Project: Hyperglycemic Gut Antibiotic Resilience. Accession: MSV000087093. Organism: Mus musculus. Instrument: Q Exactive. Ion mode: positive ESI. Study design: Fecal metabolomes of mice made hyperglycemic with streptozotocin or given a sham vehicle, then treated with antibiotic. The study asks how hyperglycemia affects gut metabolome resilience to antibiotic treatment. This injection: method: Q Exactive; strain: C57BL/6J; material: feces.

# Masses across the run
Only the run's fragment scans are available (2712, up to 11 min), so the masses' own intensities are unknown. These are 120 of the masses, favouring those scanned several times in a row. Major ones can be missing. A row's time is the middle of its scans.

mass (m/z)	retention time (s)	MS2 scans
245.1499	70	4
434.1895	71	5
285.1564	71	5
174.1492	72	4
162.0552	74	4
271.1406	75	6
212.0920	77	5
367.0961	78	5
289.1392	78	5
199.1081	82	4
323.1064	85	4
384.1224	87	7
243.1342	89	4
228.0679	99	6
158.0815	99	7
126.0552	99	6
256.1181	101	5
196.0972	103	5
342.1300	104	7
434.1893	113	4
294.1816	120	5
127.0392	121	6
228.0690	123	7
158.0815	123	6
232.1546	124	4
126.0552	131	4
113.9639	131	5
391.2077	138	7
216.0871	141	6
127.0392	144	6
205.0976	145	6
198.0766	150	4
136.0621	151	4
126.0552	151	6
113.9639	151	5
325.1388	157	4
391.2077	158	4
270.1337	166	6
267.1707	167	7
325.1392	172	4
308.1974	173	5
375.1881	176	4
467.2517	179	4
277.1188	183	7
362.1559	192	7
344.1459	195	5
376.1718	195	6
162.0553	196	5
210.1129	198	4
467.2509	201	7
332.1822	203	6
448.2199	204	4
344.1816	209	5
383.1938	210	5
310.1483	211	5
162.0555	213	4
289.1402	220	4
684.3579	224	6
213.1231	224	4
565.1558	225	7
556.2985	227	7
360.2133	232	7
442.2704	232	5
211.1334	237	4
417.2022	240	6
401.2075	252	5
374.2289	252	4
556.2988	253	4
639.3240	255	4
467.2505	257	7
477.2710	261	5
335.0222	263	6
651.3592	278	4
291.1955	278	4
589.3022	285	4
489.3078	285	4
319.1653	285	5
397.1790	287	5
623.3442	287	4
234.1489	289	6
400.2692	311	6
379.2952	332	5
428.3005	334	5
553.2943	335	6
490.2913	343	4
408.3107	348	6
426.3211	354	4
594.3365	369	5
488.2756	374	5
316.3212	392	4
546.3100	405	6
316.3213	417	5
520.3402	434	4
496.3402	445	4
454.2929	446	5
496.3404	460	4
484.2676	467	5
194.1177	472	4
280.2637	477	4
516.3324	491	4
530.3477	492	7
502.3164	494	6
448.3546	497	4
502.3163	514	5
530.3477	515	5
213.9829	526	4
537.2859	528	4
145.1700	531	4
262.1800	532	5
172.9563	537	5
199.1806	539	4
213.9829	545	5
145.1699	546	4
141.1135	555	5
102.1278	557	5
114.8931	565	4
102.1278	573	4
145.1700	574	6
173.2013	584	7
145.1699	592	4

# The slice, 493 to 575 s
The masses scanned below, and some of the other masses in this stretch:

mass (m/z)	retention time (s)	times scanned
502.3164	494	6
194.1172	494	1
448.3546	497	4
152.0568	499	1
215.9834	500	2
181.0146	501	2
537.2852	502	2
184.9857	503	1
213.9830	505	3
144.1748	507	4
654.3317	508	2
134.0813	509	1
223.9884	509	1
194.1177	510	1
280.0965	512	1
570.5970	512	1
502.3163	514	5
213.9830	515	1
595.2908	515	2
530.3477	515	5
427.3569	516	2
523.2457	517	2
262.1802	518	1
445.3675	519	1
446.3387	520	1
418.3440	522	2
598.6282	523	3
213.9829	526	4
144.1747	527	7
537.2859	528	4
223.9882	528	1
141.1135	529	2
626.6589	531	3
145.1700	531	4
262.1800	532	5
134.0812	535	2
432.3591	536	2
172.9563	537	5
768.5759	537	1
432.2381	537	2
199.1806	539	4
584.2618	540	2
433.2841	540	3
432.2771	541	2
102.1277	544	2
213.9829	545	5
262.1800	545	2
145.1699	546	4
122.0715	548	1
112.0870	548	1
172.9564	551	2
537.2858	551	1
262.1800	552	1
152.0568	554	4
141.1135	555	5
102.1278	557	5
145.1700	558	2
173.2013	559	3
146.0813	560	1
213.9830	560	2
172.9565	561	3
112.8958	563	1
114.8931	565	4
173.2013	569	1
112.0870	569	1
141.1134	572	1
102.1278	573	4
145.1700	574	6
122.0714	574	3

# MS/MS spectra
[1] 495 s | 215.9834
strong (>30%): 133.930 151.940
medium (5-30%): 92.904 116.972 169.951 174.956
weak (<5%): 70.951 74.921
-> Likely inorganic or metal-containing ion.

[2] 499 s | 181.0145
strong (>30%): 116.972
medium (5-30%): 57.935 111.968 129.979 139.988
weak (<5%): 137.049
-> Likely inorganic or metal-containing ion.

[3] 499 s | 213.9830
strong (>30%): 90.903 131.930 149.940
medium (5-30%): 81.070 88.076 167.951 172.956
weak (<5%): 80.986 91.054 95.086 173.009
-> Likely inorganic or metal-containing ion.

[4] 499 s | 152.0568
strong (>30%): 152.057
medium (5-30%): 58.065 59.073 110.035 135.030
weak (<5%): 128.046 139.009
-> The ion is C5H6N5O+.

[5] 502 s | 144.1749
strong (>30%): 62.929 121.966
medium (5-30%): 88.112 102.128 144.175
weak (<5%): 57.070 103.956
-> Ion formula probably C9H22N+. Some main peaks are unassigned, so the spectrum may be mixed.

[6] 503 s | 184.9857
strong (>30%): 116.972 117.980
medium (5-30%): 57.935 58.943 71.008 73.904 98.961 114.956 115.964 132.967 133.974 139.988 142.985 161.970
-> Likely inorganic or metal-containing ion.

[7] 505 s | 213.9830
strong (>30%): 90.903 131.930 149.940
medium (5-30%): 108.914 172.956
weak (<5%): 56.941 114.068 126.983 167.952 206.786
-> Likely inorganic or metal-containing ion.

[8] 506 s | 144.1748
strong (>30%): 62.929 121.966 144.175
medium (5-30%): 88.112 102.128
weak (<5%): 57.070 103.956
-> Ion formula probably C9H22N+. Some main peaks are unassigned, so the spectrum may be mixed.

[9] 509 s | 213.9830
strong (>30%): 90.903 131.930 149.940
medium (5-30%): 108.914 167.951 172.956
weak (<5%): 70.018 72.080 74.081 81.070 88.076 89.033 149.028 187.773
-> Likely inorganic or metal-containing ion.

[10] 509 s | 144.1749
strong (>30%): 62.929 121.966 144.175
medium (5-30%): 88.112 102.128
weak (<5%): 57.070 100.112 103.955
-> Ion formula probably C9H22N+. Some main peaks are unassigned, so the spectrum may be mixed.

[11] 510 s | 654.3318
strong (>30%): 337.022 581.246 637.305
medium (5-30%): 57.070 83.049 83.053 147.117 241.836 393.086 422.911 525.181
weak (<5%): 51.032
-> Ion formula probably C33H54NO8P2+.
Chance of each structure for C33H50O8P2 [M+NH4]+:
- CC(C)(C)c1ccc(OP2(=O)OCC3(CO2)COP(=O)(Oc2ccc(C(C)(C)C)cc2C(C)(C)C)OC3)c(C(C)(C)C)c1, p=51%
- none of these, p=49%
Peaks:
- 57.070 = C4H9+
- 83.049 = C5H7O+
- 147.117 = C11H15+
- 337.022 = C11H15O8P2+
- 393.086 = C15H23O8P2+
- 525.181 = C25H35O8P2+
- 637.305 = C33H51O8P2+ (NH3 lost)

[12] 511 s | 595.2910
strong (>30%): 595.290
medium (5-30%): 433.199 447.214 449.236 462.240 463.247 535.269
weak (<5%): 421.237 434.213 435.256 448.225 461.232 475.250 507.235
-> Ion formula probably C35H39N4O5+. Class: Tetrapyrroles and derivatives.
Chance of each structure for C35H38N4O5 [M+H]+:
- C=Cc1c(C)c2cc3[nH]c(cc4nc(cc5nc(cc1[nH]2)C(C)=C5CCC(=O)O)C(CCC(=O)O)=C4C)c(C)c3CCOC, p=8%
- C=Cc1c2[nH]c(c1C)C=C1NC(=C3c4[nH]c(c(C)c4C(=O)C3C(=O)O)C=c3[nH]c(c(C)c3CC)=C2)C(CCC(=O)OC)C1C, p=6%
- C=Cc1c2[nH]c(c1C)C(O)=c1[nH]c(c(CCC(=O)O)c1C)=Cc1[nH]c(c(C)c1CCCC(=O)O)C=c1[nH]c(c(C)c1C=C)=C2 (in silico), p=4%
- none of these, p=82%
Peaks:
- 434.213 = C30H28NO2+
- 447.214 = C26H29N3O4+•
- 449.236 = C31H31NO2+•
- 535.269 = C33H35N4O3+ (C2H4O2 lost)
- 595.290 = C35H39N4O5+ (precursor)

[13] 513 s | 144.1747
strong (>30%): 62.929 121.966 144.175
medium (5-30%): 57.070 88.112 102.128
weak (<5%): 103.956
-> Ion formula probably C9H22N+. Some main peaks are unassigned, so the spectrum may be mixed.

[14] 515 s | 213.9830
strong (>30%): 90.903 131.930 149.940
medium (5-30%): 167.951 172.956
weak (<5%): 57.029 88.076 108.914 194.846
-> Likely inorganic or metal-containing ion.

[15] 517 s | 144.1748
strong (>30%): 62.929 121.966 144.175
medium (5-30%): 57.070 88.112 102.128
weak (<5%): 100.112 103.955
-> Ion formula probably C9H22N+. Some main peaks are unassigned, so the spectrum may be mixed.

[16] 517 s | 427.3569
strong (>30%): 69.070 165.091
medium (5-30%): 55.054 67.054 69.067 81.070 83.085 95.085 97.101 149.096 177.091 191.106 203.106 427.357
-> C29H47O2+; most likely C29H46O2 as [M+H]+. No structure assigned. Class: Prenol lipids.
Chance of each structure for C29H46O2 [M+H]+:
- CC(C)=CCCC(C)=CCCC(C)CCCC1(C)CCc2c(C)c(O)c(C)c(C)c2O1, p=49%
- none of these, p=51%
Peaks:
- 55.054 = C4H7+
- 67.054 = C5H7+
- 69.070 = C5H9+
- 81.070 = C6H9+
- 83.085 = C6H11+
- 95.085 = C7H11+
- 97.101 = C7H13+
- 149.096 = C10H13O+
- 165.091 = C10H13O2+
- 177.091 = C11H13O2+
- 191.106 = C12H15O2+
- 203.106 = C13H15O2+
- 427.357 = C29H47O2+ (precursor)

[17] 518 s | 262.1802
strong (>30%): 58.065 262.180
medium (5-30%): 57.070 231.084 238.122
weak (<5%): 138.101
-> The ion is C16H24NO2+.
Peaks:
- 57.070 = C4H9+
- 58.065 = C3H8N+
- 262.180 = C16H24NO2+ (precursor)

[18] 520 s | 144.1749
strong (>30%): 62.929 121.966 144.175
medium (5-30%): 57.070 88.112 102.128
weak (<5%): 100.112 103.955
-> Ion formula probably C9H22N+. Some main peaks are unassigned, so the spectrum may be mixed.

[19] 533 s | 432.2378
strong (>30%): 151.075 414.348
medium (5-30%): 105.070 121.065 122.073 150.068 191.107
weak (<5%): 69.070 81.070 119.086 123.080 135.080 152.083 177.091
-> Ion formula probably C24H34NO6+. This scan alone may not settle the call.
Peaks:
- 105.070 = C8H9+
- 121.065 = C8H9O+
- 123.080 = C8H11O+
- 150.068 = C9H10O2+•
- 151.075 = C9H11O2+
- 191.107 = C12H15O2+

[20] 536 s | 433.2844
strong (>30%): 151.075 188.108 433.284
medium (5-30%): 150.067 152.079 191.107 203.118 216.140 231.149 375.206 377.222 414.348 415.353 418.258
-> Likely CCOc1ccc2c(c1)C(C)=CC(C)(C)N2c1cc(OCC)cc2c1NC(C)(C)C=C2C (C28H36N2O2, [M+H]+).
Chance of each structure for C28H36N2O2 [M+H]+:
- CCOc1ccc2c(c1)C(C)=CC(C)(C)N2c1cc(OCC)cc2c1NC(C)(C)C=C2C, p=76%
- none of these, p=24%
Peaks:
- 150.067 = C9H10O2+•
- 151.075 = C9H11O2+
- 188.108 = C12H14NO+
- 191.107 = C12H15O2+
- 203.118 = C12H15N2O+
- 231.149 = C14H19N2O+
- 375.206 = C24H27N2O2+ (C4H10 lost)
- 377.222 = C24H29N2O2+ (C4H8 lost)
- 433.284 = C28H37N2O2+ (precursor)

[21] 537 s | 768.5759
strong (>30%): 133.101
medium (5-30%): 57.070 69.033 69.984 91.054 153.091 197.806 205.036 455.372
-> Ion formula probably C47H78NO7+. This scan alone may not settle the call.
Peaks:
- 57.070 = C4H9+
- 69.033 = C4H5O+
- 91.054 = C7H7+
- 133.101 = C10H13+
- 153.091 = C9H13O2+
- 455.372 = C27H51O5+

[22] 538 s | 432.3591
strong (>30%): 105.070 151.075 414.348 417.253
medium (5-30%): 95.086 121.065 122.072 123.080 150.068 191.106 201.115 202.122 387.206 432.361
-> Mass differences fit H2O to 414.348. Small ions: 123.080 C8H11O+, 121.065 C8H9O+, 105.070 C8H9+, 95.086 C7H11+.

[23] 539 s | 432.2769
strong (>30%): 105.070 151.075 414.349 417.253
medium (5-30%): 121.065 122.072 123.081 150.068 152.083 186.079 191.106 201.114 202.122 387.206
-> Small ions: 123.081 C8H11O+, 121.065 C8H9O+, 105.070 C8H9+.

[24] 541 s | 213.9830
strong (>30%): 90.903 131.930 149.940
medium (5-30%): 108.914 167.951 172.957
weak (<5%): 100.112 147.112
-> Likely inorganic or metal-containing ion.

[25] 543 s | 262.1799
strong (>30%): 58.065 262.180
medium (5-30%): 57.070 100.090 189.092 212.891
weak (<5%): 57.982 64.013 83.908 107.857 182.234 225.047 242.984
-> The ion is C16H24NO2+. This scan alone may not settle the call.
Peaks:
- 57.070 = C4H9+
- 58.065 = C3H8N+
- 189.092 = C12H13O2+ (C4H11N lost)
- 262.180 = C16H24NO2+ (precursor)

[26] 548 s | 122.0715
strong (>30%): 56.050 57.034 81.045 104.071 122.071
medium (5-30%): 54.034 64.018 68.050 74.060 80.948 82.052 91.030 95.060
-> Mass differences fit HCN to 95.060. Small ions: 95.060 C5H7N2+, 81.045 C4H5N2+, 68.050 C4H6N+, 64.018 C4H2N+, 57.034 C3H5O+, 54.034 C3H4N+.

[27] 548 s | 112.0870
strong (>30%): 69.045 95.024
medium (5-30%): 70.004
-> The ion is C5H10N3+. Possibly formed in the source.

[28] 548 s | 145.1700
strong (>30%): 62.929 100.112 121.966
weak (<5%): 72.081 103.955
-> C8H21N2+; most likely C8H20N2 as [M+H]+. No structure assigned. Some main peaks are unassigned, so the spectrum may be mixed.

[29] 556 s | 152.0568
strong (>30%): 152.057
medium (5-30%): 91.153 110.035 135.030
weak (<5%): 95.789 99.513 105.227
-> The ion is C5H6N5O+. This scan alone may not settle the call.

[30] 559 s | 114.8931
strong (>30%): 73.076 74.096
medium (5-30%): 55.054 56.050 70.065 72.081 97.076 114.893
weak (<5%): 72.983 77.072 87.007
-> No confident match or formula.

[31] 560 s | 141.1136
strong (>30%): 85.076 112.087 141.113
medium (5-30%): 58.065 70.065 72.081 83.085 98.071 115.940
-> Likely Methenamine, C1N2CN3CN1CN(C2)C3 (C6H12N4, [M+H]+). Class: Diazinanes.
Chance of each structure for C6H12N4 [M+H]+:
- Methenamine, C1N2CN3CN1CN(C2)C3, p=86%
- none of these, p=14%
Peaks:
- 58.065 = C3H8N+ (C3H5N3 lost)
- 70.065 = C4H8N+ (C2H5N3 lost)
- 72.081 = C4H10N+ (C2H3N3 lost)
- 85.076 = C4H9N2+ (C2H4N2 lost)
- 98.071 = C4H8N3+ (C2H5N lost)
- 112.087 = C5H10N3+ (CH3N lost)
- 141.113 = C6H13N4+ (precursor)

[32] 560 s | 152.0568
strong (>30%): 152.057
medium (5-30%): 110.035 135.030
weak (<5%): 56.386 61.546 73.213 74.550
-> The ion is C5H6N5O+. Class: Imidazopyrimidines.
Peaks:
- 110.035 = C4H4N3O+ (CH2N2 lost)
- 135.030 = C5H3N4O+ (NH3 lost)
- 152.057 = C5H6N5O+ (precursor)

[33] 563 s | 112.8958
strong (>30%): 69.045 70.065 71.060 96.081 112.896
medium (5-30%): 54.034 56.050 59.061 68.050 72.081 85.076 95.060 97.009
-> No annotation.

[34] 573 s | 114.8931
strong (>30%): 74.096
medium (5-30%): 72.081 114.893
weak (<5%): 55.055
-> Not annotated.

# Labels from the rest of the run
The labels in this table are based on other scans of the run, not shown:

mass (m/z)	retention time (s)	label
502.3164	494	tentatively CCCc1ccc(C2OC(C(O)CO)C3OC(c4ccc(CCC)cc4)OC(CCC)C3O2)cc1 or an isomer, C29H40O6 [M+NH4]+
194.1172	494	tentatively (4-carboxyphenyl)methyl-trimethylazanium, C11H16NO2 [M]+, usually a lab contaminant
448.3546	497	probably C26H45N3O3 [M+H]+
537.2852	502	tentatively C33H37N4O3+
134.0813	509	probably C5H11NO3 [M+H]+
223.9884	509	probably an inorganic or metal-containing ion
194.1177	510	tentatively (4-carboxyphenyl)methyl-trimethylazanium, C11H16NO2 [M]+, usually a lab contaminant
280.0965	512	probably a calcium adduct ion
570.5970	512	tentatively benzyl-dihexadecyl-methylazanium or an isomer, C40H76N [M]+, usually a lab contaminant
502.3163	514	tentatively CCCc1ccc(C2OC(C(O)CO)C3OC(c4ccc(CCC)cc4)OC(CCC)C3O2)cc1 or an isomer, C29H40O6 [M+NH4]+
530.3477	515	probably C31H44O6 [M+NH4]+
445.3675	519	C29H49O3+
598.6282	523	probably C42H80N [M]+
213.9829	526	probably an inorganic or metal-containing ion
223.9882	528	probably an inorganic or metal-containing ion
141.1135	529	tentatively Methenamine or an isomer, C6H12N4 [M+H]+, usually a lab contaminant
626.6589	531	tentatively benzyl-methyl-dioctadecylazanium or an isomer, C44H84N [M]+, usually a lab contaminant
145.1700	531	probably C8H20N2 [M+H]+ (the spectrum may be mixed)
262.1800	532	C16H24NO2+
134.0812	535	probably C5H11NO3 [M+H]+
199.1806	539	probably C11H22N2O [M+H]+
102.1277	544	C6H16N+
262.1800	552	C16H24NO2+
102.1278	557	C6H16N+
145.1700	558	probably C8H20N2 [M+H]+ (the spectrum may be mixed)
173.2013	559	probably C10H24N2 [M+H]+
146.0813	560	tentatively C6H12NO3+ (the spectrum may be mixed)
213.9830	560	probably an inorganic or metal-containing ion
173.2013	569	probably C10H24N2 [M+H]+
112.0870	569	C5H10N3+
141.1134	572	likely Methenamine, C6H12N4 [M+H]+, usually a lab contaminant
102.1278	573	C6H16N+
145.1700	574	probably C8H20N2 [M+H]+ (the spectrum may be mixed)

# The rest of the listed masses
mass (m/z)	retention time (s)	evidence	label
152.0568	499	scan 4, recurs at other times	probably C5H6N5O+ (perhaps background, or a peak's tail)
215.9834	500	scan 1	probably an inorganic or metal-containing ion
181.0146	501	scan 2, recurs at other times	probably an inorganic or metal-containing ion (perhaps background, or a peak's tail)
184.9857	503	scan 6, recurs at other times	probably an inorganic or metal-containing ion (perhaps background, or a peak's tail)
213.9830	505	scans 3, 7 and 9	probably an inorganic or metal-containing ion
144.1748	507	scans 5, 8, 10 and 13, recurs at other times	tentatively C9H22N+ (the spectrum may be mixed) (perhaps background, or a peak's tail)
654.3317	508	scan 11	tentatively C33H54NO8P2+
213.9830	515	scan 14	probably an inorganic or metal-containing ion
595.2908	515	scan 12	tentatively C35H39N4O5+
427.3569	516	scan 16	probably C29H46O2 [M+H]+
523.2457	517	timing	probably [M+K]+ of the molecule that gives 502.3163 (C29H40O6)
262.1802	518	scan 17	C16H24NO2+
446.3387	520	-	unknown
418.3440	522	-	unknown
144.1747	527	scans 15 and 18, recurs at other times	tentatively C9H22N+ (the spectrum may be mixed) (perhaps background, or a peak's tail)
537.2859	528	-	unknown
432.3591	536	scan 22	unknown
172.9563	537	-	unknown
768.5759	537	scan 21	tentatively C47H78NO7+
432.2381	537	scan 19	tentatively C24H34NO6+
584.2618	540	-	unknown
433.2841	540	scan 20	likely CCOc1ccc2c(c1)C(C)=CC(C)(C)N2c1cc(OCC)cc2c1NC(C)(C)C=C2C, C28H36N2O2 [M+H]+, usually a lab contaminant
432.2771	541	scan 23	unknown
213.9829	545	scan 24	probably an inorganic or metal-containing ion
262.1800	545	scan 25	probably C16H24NO2+
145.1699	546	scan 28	probably C8H20N2 [M+H]+ (the spectrum may be mixed)
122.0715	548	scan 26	unknown
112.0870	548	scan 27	probably C5H10N3+
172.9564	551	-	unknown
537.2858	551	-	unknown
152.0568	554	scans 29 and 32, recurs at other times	probably C5H6N5O+ (perhaps background, or a peak's tail)
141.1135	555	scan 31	likely Methenamine, C6H12N4 [M+H]+, usually a lab contaminant
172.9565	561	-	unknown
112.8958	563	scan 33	unknown
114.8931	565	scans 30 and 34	unknown
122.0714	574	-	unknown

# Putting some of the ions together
- At 514 s, 2 masses probably come from one molecule, tentatively CCCc1ccc(C2OC(C(O)CO)C3OC(c4ccc(CCC)cc4)OC(CCC)C3O2)cc1 or an isomer (C29H40O6): 502.3163 [M+NH4]+ and 523.2457 [M+K]+.